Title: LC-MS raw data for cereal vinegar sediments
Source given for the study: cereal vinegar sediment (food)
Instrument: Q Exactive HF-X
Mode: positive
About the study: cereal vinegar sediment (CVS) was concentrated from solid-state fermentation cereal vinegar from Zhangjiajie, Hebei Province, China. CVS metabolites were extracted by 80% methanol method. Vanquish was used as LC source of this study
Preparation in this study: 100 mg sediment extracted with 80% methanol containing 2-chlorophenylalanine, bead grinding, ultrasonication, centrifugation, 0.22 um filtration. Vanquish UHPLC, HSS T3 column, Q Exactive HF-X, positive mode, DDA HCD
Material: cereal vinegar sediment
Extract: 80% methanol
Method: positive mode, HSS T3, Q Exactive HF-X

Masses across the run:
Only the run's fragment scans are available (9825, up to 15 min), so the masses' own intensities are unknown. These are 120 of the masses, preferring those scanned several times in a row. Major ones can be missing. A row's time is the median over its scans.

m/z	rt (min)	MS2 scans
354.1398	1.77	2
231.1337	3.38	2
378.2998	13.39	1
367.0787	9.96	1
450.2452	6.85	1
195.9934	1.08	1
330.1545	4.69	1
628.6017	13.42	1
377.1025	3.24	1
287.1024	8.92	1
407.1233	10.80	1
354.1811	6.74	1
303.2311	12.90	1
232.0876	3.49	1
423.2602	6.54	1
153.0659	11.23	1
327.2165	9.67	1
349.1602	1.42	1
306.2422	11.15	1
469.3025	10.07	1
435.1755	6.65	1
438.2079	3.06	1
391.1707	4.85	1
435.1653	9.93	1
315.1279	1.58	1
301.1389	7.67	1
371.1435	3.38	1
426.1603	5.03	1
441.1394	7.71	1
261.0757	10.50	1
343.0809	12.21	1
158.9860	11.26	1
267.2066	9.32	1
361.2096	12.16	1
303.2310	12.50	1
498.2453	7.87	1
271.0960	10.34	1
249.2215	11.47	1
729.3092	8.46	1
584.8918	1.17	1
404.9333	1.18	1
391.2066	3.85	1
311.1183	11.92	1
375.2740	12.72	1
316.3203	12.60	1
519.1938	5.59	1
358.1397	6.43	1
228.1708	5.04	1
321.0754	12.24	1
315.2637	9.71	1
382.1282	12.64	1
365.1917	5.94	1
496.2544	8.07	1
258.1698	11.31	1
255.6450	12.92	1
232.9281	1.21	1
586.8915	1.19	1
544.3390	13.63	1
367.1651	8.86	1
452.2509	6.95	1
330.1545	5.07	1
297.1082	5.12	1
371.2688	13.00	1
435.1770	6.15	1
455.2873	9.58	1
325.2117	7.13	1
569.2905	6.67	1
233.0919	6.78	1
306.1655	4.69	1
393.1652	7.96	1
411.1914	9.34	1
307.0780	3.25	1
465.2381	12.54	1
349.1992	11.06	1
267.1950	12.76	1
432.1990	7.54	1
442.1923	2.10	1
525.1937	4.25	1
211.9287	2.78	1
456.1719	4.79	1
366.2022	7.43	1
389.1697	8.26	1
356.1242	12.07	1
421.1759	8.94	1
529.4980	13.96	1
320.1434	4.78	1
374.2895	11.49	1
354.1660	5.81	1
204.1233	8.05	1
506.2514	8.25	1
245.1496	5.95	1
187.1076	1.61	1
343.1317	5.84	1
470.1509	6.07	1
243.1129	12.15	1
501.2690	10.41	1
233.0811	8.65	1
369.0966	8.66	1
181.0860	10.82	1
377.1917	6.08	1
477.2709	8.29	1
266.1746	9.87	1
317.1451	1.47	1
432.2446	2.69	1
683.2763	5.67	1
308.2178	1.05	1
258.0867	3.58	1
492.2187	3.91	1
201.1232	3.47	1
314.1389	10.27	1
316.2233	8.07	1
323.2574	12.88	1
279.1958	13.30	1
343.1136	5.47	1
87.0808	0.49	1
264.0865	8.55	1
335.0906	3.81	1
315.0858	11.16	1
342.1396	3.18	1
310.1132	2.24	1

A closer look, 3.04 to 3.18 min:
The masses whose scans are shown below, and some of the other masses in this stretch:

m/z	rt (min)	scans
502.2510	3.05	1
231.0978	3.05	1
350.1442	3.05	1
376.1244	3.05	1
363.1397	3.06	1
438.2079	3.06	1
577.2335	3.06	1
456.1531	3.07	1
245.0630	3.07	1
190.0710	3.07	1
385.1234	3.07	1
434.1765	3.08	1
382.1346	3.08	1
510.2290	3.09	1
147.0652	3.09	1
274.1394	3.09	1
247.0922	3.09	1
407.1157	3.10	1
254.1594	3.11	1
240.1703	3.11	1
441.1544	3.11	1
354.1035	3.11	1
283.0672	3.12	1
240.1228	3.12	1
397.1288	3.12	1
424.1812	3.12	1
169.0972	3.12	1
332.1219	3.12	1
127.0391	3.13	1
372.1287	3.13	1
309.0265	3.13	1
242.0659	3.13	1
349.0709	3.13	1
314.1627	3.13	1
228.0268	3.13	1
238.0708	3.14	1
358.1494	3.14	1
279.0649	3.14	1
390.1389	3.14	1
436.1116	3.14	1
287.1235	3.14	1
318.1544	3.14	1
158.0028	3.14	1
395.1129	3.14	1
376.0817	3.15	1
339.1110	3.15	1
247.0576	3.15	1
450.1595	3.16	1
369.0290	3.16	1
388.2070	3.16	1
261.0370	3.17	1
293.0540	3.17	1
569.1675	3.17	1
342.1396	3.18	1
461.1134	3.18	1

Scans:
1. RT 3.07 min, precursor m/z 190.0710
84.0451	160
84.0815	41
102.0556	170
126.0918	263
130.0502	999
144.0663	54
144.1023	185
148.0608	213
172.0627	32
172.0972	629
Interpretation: [M+H]+ of C7H11NO5; best candidate, uncertain: N-acetyl-dl-glutamic acid, CC(=O)NC(CCC(=O)O)C(=O)O.
Peaks:
84.0451 = C4H6NO+
84.0815 = C5H10N+
102.0556 = C4H8NO2+ loss of C3H4O3
130.0502 = C5H8NO3+ loss of C2H4O2
144.0663 = C6H10NO3+ loss of CH2O2
148.0608 = C5H10NO4+ loss of C2H2O
Structure candidates for C7H11NO5 [M+H]+, most likely first:
N-acetyl-dl-glutamic acid, CC(=O)NC(CCC(=O)O)C(=O)O: 0.57
other: 0.43

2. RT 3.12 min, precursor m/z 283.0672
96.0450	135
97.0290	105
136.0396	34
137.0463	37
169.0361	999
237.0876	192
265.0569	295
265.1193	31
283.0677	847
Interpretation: Ion C10H11N4O6+, likely [M+H]+ of C10H10N4O6; structure open.
Peaks:
96.0450 = C5H6NO+
97.0290 = C5H5O2+
169.0361 = C5H5N4O3+
283.0677 = C10H11N4O6+ precursor

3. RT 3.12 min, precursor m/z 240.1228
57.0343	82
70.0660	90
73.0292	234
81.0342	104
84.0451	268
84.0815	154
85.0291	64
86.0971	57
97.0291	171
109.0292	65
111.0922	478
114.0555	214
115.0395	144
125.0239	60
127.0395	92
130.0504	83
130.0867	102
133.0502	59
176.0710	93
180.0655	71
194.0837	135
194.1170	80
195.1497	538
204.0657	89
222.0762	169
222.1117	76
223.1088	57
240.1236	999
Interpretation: Ion formula probably C12H18NO4+.
Peaks:
57.0343 = C3H5O+
70.0660 = C4H8N+
73.0292 = C3H5O2+
81.0342 = C5H5O+
84.0451 = C4H6NO+
84.0815 = C5H10N+
85.0291 = C4H5O2+
86.0971 = C5H12N+
97.0291 = C5H5O2+
109.0292 = C6H5O2+
114.0555 = C5H8NO2+
115.0395 = C5H7O3+
125.0239 = C6H5O3+
127.0395 = C6H7O3+
130.0504 = C5H8NO3+
130.0867 = C6H12NO2+
133.0502 = C5H9O4+
176.0710 = C10H10NO2+
180.0655 = C9H10NO3+ loss of C3H8O
240.1236 = C12H18NO4+ precursor

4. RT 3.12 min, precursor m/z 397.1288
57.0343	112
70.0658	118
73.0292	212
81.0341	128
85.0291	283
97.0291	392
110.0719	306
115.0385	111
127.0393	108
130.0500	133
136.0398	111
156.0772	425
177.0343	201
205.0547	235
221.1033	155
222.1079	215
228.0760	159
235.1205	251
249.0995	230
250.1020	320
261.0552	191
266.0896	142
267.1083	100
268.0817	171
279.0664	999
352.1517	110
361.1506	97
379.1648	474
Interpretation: Low-mass fragments fit 156.0772 C6H10N3O2+, 130.0500 C5H8NO3+, 127.0393 C6H7O3+, 110.0719 C5H8N3+, 97.0291 C5H5O2+, 85.0291 C4H5O2+, 81.0341 C5H5O+, 73.0292 C3H5O2+, 70.0658 C4H8N+, 57.0343 C3H5O+. Often a marker: 110.0719 (histidine immonium); isomers are possible. No formula scored well. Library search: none.

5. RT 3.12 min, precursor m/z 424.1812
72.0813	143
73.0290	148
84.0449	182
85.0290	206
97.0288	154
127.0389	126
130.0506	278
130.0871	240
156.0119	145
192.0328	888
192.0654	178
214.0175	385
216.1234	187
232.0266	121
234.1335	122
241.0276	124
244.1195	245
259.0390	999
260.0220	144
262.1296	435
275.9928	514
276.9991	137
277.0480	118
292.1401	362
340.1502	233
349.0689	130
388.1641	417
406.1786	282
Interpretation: Ion formula probably C17H30NO11+.

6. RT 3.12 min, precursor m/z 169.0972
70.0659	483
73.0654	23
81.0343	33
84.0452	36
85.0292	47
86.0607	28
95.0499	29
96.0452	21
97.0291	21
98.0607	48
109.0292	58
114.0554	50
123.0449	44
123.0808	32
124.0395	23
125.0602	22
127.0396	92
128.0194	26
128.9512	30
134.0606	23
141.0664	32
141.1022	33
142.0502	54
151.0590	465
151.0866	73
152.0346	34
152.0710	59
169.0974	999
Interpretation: Ion C8H13N2O2+, likely [M+H]+ of C8H12N2O2; structure open.
Peaks:
70.0659 = C4H8N+ loss of C4H5NO2
73.0654 = C4H9O+ loss of C4H4N2O
81.0343 = C5H5O+ loss of C3H8N2O
84.0452 = C4H6NO+ loss of C4H7NO
85.0292 = C4H5O2+ loss of C4H8N2
86.0607 = C4H8NO+ loss of C4H5NO
95.0499 = C6H7O+ loss of C2H6N2O
96.0452 = C5H6NO+ loss of C3H7NO
97.0291 = C5H5O2+ loss of C3H8N2
98.0607 = C5H8NO+ loss of C3H5NO
109.0292 = C6H5O2+ loss of C2H8N2
114.0554 = C5H8NO2+ loss of C3H5N
123.0449 = C7H7O2+ loss of CH6N2
124.0395 = C6H6NO2+ loss of C2H7N
125.0602 = C7H9O2+ loss of CH4N2
134.0606 = C8H8NO+ loss of H2O + NH3
141.0664 = C6H9N2O2+ loss of C2H4
141.1022 = C7H13N2O+ loss of CO
151.0866 = C8H11N2O+ loss of H2O
152.0710 = C8H10NO2+ loss of NH3
169.0974 = C8H13N2O2+ precursor
Structure candidates for C8H12N2O2 [M+H]+, most likely first:
Cyclo(-Ala-Pro), CC1N=C(O)C2CCCN2C1=O: 0.38
4-oxo-4-[(2S)-pyrrolidin-2-yl]but-2-enamide, NC(=O)C=CC(=O)C1CCCN1: 0.03
other: 0.59

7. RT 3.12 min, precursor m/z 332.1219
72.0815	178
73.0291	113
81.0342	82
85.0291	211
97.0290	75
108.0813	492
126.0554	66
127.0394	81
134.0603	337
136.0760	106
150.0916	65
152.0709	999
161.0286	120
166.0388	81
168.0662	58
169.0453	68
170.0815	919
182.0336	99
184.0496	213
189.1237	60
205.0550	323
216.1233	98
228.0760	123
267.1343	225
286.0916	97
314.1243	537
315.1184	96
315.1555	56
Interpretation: Low-mass fragments fit 168.0662 C8H10NO3+, 136.0760 C8H10NO+, 127.0394 C6H7O3+, 126.0554 C6H8NO2+, 108.0813 C7H10N+, 97.0290 C5H5O2+, 85.0291 C4H5O2+, 81.0342 C5H5O+, 73.0291 C3H5O2+, 72.0815 C4H10N+. No formula scored well. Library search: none.

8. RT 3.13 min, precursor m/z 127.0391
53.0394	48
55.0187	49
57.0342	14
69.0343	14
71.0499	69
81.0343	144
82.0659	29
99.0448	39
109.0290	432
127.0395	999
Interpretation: The ion is C6H7O3+.
Peaks:
53.0394 = C4H5+ loss of C2H2O3
55.0187 = C3H3O+ loss of C3H4O2
71.0499 = C4H7O+ loss of C2O2
81.0343 = C5H5O+ loss of CH2O2
99.0448 = C5H7O2+ loss of CO
109.0290 = C6H5O2+ loss of H2O
127.0395 = C6H7O3+ precursor

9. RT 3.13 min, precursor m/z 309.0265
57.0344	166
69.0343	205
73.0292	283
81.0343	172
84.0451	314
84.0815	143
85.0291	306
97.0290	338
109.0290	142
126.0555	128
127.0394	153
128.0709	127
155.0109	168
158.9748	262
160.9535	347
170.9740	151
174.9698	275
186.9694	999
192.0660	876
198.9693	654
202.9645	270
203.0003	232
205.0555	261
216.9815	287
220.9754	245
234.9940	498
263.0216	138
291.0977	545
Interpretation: Neutral losses: CH2O2 to 263.0216. Low-mass fragments fit 127.0394 C6H7O3+, 109.0290 C6H5O2+, 97.0290 C5H5O2+, 85.0291 C4H5O2+, 84.0815 C5H10N+, 84.0451 C4H6NO+, 81.0343 C5H5O+, 73.0292 C3H5O2+, 69.0343 C4H5O+. Often a marker: 84.0451 (glutamate or glutamine fragment); isomers are possible. No formula scored well. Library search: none.

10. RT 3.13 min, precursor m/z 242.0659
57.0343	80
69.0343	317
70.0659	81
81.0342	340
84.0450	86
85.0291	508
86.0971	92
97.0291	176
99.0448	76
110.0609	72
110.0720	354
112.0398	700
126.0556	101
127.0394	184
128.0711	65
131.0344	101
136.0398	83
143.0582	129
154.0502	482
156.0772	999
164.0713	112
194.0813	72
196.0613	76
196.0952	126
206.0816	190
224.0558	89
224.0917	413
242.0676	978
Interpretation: Ion formula probably C10H12NO6+. This scan alone may not settle the call.
Peaks:
57.0343 = C3H5O+
69.0343 = C4H5O+
70.0659 = C4H8N+
81.0342 = C5H5O+
84.0450 = C4H6NO+
85.0291 = C4H5O2+
97.0291 = C5H5O2+
99.0448 = C5H7O2+
110.0609 = C6H8NO+
112.0398 = C5H6NO2+
126.0556 = C6H8NO2+
127.0394 = C6H7O3+
128.0711 = C6H10NO2+
131.0344 = C5H7O4+
136.0398 = C7H6NO2+
154.0502 = C7H8NO3+ loss of C3H4O3
164.0713 = C9H10NO2+ loss of CH2O4
196.0613 = C9H10NO4+ loss of CH2O2
224.0558 = C10H10NO5+ loss of H2O
242.0676 = C10H12NO6+ precursor
Structure candidates for C10H11NO6 [M+H]+, most likely first:
2,4-Dihydroxy-7,8-dimethoxy-2H-1,4-benzoxazin-3(4H)-one, COc1ccc2c(c1OC)OC(O)C(=O)N2O: 0.12
other: 0.88

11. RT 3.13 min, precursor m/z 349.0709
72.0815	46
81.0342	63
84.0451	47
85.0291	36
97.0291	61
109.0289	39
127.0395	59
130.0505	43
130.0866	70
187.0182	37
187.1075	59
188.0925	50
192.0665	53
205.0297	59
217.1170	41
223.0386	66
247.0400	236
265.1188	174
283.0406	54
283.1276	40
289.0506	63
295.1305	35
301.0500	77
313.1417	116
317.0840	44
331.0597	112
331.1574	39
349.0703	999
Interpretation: Neutral losses: C2H4O2 to 289.0506, C6H10O5 to 187.0182. Low-mass fragments fit 130.0866 C6H12NO2+, 130.0505 C5H8NO3+, 127.0395 C6H7O3+, 109.0289 C6H5O2+, 97.0291 C5H5O2+, 85.0291 C4H5O2+, 84.0451 C4H6NO+, 81.0342 C5H5O+, 72.0815 C4H10N+. Often a marker: 84.0451 (glutamate or glutamine fragment); isomers are possible. No formula scored well. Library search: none.

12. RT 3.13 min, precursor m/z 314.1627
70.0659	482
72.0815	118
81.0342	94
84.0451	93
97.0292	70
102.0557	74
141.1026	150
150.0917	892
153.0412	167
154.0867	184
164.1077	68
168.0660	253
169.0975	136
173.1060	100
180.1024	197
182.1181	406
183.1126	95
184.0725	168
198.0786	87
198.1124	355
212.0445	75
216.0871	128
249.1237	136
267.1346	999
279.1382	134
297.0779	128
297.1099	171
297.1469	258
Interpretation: Low-mass fragments fit 164.1077 C10H14NO+, 154.0867 C8H12NO2+, 141.1026 C7H13N2O+, 102.0557 C4H8NO2+, 97.0292 C5H5O2+, 84.0451 C4H6NO+, 81.0342 C5H5O+, 72.0815 C4H10N+, 70.0659 C4H8N+. Often a marker: 70.0659 (proline immonium); isomers are possible. No formula scored well. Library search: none.

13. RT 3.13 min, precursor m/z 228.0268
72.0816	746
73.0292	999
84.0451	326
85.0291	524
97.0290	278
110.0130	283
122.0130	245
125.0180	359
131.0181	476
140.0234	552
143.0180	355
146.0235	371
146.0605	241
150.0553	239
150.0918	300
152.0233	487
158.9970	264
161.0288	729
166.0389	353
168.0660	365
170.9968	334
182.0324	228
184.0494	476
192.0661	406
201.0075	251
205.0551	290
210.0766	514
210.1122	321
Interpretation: Appears at about the same time as scan 1, and the two masses fit one molecule, C7H11NO5, as [M+H]+ there and [M+K]+ here. That would make the ion C7H11KNO5+.

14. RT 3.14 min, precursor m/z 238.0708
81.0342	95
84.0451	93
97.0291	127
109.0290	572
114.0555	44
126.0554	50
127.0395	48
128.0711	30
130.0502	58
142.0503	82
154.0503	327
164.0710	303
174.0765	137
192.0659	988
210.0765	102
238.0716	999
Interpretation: The ion is C11H12NO5+.
Peaks:
81.0342 = C5H5O+
84.0451 = C4H6NO+
97.0291 = C5H5O2+
109.0290 = C6H5O2+
114.0555 = C5H8NO2+
126.0554 = C6H8NO2+
127.0395 = C6H7O3+
130.0502 = C5H8NO3+
142.0503 = C6H8NO3+ loss of C5H4O2
154.0503 = C7H8NO3+ loss of C4H4O2
164.0710 = C9H10NO2+ loss of C2H2O3
192.0659 = C10H10NO3+ loss of CH2O2
210.0765 = C10H12NO4+ loss of CO
238.0716 = C11H12NO5+ precursor

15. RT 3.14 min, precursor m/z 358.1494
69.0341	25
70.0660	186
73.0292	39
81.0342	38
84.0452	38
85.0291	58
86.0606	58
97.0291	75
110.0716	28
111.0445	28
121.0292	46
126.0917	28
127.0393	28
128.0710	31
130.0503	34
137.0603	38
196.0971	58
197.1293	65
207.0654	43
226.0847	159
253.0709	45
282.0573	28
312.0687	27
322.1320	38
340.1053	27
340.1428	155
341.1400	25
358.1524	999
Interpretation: Ion formula probably C16H24NO8+. This scan alone may not settle the call.
Peaks:
69.0341 = C4H5O+
70.0660 = C4H8N+
73.0292 = C3H5O2+
81.0342 = C5H5O+
84.0452 = C4H6NO+
85.0291 = C4H5O2+
86.0606 = C4H8NO+
97.0291 = C5H5O2+
111.0445 = C6H7O2+
121.0292 = C7H5O2+
126.0917 = C7H12NO+
127.0393 = C6H7O3+
128.0710 = C6H10NO2+
130.0503 = C5H8NO3+
137.0603 = C8H9O2+
196.0971 = C10H14NO3+
207.0654 = C11H11O4+
226.0847 = C11H14O5+•
253.0709 = C12H13O6+
358.1524 = C16H24NO8+ precursor

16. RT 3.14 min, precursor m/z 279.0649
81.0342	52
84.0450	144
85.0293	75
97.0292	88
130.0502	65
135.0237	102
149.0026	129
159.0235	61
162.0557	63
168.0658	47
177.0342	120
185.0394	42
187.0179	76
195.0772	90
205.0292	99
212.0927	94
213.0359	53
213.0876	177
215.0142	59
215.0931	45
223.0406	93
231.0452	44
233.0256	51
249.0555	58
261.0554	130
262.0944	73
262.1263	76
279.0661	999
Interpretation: Reads as calcium adduct ion (CaC11H15N2O4+).

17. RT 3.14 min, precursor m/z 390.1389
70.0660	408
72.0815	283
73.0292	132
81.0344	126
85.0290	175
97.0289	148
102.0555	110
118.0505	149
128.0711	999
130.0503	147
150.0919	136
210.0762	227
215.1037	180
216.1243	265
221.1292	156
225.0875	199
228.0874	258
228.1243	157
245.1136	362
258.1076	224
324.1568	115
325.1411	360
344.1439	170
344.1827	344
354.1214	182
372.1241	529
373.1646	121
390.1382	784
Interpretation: Neutral losses: C6H10O5 to 228.0874, C6H12O6 to 210.0762. Low-mass fragments fit 150.0919 C9H12NO+, 130.0503 C5H8NO3+, 128.0711 C6H10NO2+, 118.0505 C4H8NO3+, 102.0555 C4H8NO2+, 97.0289 C5H5O2+, 85.0290 C4H5O2+, 81.0344 C5H5O+, 73.0292 C3H5O2+, 72.0815 C4H10N+, 70.0660 C4H8N+. Often a marker: 70.0660 (proline immonium); isomers are possible. No formula scored well. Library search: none.

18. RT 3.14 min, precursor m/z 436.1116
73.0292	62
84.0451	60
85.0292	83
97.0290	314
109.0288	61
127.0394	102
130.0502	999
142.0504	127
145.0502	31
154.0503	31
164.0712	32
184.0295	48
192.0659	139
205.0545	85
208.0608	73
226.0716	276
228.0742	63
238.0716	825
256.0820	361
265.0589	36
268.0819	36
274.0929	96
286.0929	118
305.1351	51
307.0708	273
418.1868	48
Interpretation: Neutral losses: C5H7NO3 to 307.0708. Low-mass fragments fit 142.0504 C6H8NO3+, 130.0502 C5H8NO3+, 127.0394 C6H7O3+, 109.0288 C6H5O2+, 97.0290 C5H5O2+, 85.0292 C4H5O2+, 84.0451 C4H6NO+, 73.0292 C3H5O2+. Candidate ion formulas, none certain: C13H26NO13S+ 0.16. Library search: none.

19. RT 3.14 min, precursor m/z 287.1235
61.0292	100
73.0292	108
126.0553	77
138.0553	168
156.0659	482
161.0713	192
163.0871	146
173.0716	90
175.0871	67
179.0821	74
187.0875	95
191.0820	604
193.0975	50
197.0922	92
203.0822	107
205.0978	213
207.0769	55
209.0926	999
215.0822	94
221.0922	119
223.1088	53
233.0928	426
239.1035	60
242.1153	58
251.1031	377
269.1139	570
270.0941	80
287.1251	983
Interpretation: The ion is C12H19N2O6+. Class: Diazines.
Peaks:
61.0292 = C2H5O2+
73.0292 = C3H5O2+
126.0553 = C6H8NO2+
138.0553 = C7H8NO2+
156.0659 = C7H10NO3+
161.0713 = C9H9N2O+
163.0871 = C9H11N2O+
173.0716 = C10H9N2O+
175.0871 = C10H11N2O+
179.0821 = C9H11N2O2+
187.0875 = C11H11N2O+
191.0820 = C10H11N2O2+
193.0975 = C10H13N2O2+ loss of C2H6O4
197.0922 = C9H13N2O3+ loss of C3H6O3
203.0822 = C11H11N2O2+
205.0978 = C11H13N2O2+
207.0769 = C10H11N2O3+
209.0926 = C10H13N2O3+ loss of C2H6O3
215.0822 = C12H11N2O2+
221.0922 = C11H13N2O3+
223.1088 = C11H15N2O3+ loss of CH2O2 + H2O
233.0928 = C12H13N2O3+ loss of 3 H2O
239.1035 = C11H15N2O4+ loss of CH4O2
251.1031 = C12H15N2O4+ loss of 2 H2O
269.1139 = C12H17N2O5+ loss of H2O
287.1251 = C12H19N2O6+ precursor

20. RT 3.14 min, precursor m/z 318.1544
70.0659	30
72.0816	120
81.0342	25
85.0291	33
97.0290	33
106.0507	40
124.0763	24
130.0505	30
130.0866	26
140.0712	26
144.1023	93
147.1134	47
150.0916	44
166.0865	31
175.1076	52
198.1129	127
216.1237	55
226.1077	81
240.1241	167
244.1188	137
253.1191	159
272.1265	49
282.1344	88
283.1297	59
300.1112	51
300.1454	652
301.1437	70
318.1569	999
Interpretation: Ion C14H24NO7+, likely [M+H]+ of C14H23NO7; structure open.
Peaks:
70.0659 = C4H8N+
72.0816 = C4H10N+
85.0291 = C4H5O2+
97.0290 = C5H5O2+
106.0507 = C3H8NO3+
130.0505 = C5H8NO3+
130.0866 = C6H12NO2+
144.1023 = C7H14NO2+
150.0916 = C9H12NO+
166.0865 = C9H12NO2+
198.1129 = C10H16NO3+
216.1237 = C10H18NO4+
226.1077 = C11H16NO4+ loss of C3H8O3
240.1241 = C12H18NO4+ loss of C2H6O3
244.1188 = C11H18NO5+ loss of C3H6O2
282.1344 = C14H20NO5+ loss of 2 H2O
300.1454 = C14H22NO6+ loss of H2O
318.1569 = C14H24NO7+ precursor

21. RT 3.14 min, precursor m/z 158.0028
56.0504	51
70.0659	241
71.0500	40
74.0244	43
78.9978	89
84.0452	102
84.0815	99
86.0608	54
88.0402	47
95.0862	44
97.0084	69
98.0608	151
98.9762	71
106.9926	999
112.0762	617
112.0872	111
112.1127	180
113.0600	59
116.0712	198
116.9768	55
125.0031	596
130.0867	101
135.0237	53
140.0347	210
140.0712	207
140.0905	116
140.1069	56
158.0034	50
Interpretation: No formula scored well. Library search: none.

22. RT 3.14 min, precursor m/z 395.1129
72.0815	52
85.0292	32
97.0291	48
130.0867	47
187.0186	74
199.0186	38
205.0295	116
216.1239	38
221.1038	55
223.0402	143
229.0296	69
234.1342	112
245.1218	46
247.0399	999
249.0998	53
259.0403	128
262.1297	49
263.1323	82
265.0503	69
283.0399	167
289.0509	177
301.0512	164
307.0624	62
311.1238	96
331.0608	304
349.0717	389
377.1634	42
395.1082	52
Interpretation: Neutral losses: C2H6O to 349.0717. Low-mass fragments fit 72.0815 C4H10N+. Candidate ion formulas, none certain: C14H23N2O9S+ 0.09. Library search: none.

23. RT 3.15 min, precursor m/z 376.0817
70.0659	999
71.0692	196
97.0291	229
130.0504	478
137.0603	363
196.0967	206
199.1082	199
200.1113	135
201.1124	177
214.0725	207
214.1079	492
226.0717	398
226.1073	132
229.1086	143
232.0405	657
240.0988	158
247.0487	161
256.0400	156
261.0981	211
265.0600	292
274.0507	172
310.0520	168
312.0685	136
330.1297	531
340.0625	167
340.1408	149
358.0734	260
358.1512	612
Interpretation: Neutral losses: H2O to 358.0734, 2 H2O to 340.0625. Low-mass fragments fit 130.0504 C5H8NO3+, 97.0291 C5H5O2+, 70.0659 C4H8N+. Often a marker: 70.0659 (proline immonium); isomers are possible. No formula scored well. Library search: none.

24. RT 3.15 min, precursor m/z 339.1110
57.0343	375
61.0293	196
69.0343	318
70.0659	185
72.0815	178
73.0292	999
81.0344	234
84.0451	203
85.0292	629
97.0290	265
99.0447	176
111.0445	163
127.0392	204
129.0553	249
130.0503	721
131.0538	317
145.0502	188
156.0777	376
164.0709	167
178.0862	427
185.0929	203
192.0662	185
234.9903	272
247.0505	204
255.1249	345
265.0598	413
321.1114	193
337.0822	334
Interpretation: Low-mass fragments fit 156.0777 C6H10N3O2+, 145.0502 C6H9O4+, 130.0503 C5H8NO3+, 129.0553 C6H9O3+, 127.0392 C6H7O3+, 111.0445 C6H7O2+, 99.0447 C5H7O2+, 97.0290 C5H5O2+, 85.0292 C4H5O2+, 84.0451 C4H6NO+, 81.0344 C5H5O+, 73.0292 C3H5O2+, 72.0815 C4H10N+, 70.0659 C4H8N+, 69.0343 C4H5O+, 61.0293 C2H5O2+, 57.0343 C3H5O+. Often a marker: 84.0451 (glutamate or glutamine fragment), 70.0659 (proline immonium); isomers are possible. No formula scored well. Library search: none.

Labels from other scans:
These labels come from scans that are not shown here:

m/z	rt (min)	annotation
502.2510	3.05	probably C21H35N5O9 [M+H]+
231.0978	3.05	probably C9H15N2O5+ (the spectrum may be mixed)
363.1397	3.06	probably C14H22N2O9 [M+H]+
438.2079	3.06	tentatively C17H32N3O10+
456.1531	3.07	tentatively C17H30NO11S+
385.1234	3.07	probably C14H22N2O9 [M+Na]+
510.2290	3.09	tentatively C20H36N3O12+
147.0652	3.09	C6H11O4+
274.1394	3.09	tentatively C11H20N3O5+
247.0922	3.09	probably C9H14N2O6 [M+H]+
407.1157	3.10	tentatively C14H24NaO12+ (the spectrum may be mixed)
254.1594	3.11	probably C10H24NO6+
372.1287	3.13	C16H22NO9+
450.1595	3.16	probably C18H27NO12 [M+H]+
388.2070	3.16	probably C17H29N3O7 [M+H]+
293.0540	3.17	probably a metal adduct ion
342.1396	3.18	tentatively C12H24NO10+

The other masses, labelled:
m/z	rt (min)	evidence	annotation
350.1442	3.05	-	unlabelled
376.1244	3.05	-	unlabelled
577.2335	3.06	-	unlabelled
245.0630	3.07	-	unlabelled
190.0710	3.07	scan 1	tentatively N-acetyl-dl-glutamic acid, C7H11NO5 [M+H]+
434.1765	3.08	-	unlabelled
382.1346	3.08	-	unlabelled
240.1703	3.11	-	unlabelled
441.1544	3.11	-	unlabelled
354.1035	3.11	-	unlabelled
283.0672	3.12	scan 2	probably C10H10N4O6 [M+H]+
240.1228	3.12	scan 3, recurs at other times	tentatively C12H18NO4+ (perhaps background, or a peak's tail)
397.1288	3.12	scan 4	unlabelled
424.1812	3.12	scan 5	tentatively C17H30NO11+
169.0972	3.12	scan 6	probably C8H12N2O2 [M+H]+
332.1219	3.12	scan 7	unlabelled
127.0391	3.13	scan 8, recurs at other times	C6H7O3+ (perhaps background, or a peak's tail)
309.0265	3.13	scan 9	unlabelled
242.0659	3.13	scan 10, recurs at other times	tentatively C10H12NO6+ (perhaps background, or a peak's tail)
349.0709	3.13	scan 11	unlabelled
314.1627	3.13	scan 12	unlabelled
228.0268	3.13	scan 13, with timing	probably [M+K]+ of the molecule that gives 190.0710 (tentatively N-acetyl-dl-glutamic acid)
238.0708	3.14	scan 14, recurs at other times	C11H12NO5+ (perhaps background, or a peak's tail)
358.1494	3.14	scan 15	tentatively C16H24NO8+
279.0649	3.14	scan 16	probably a calcium adduct ion
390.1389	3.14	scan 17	unlabelled
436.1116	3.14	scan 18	unlabelled
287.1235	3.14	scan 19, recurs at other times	C12H19N2O6+ (perhaps background, or a peak's tail)
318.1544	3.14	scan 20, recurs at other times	probably C14H23NO7 [M+H]+ (perhaps background, or a peak's tail)
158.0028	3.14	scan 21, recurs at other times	unlabelled (perhaps background, or a peak's tail)
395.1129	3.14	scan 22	unlabelled
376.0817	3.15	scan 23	unlabelled
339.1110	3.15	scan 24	unlabelled
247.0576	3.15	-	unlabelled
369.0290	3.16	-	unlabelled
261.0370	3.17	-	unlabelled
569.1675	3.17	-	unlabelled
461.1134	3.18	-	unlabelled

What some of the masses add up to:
- At 3.07 min, 2 masses probably come from one molecule, tentatively N-acetyl-dl-glutamic acid (C7H11NO5): 190.0710 [M+H]+ and 228.0268 [M+K]+.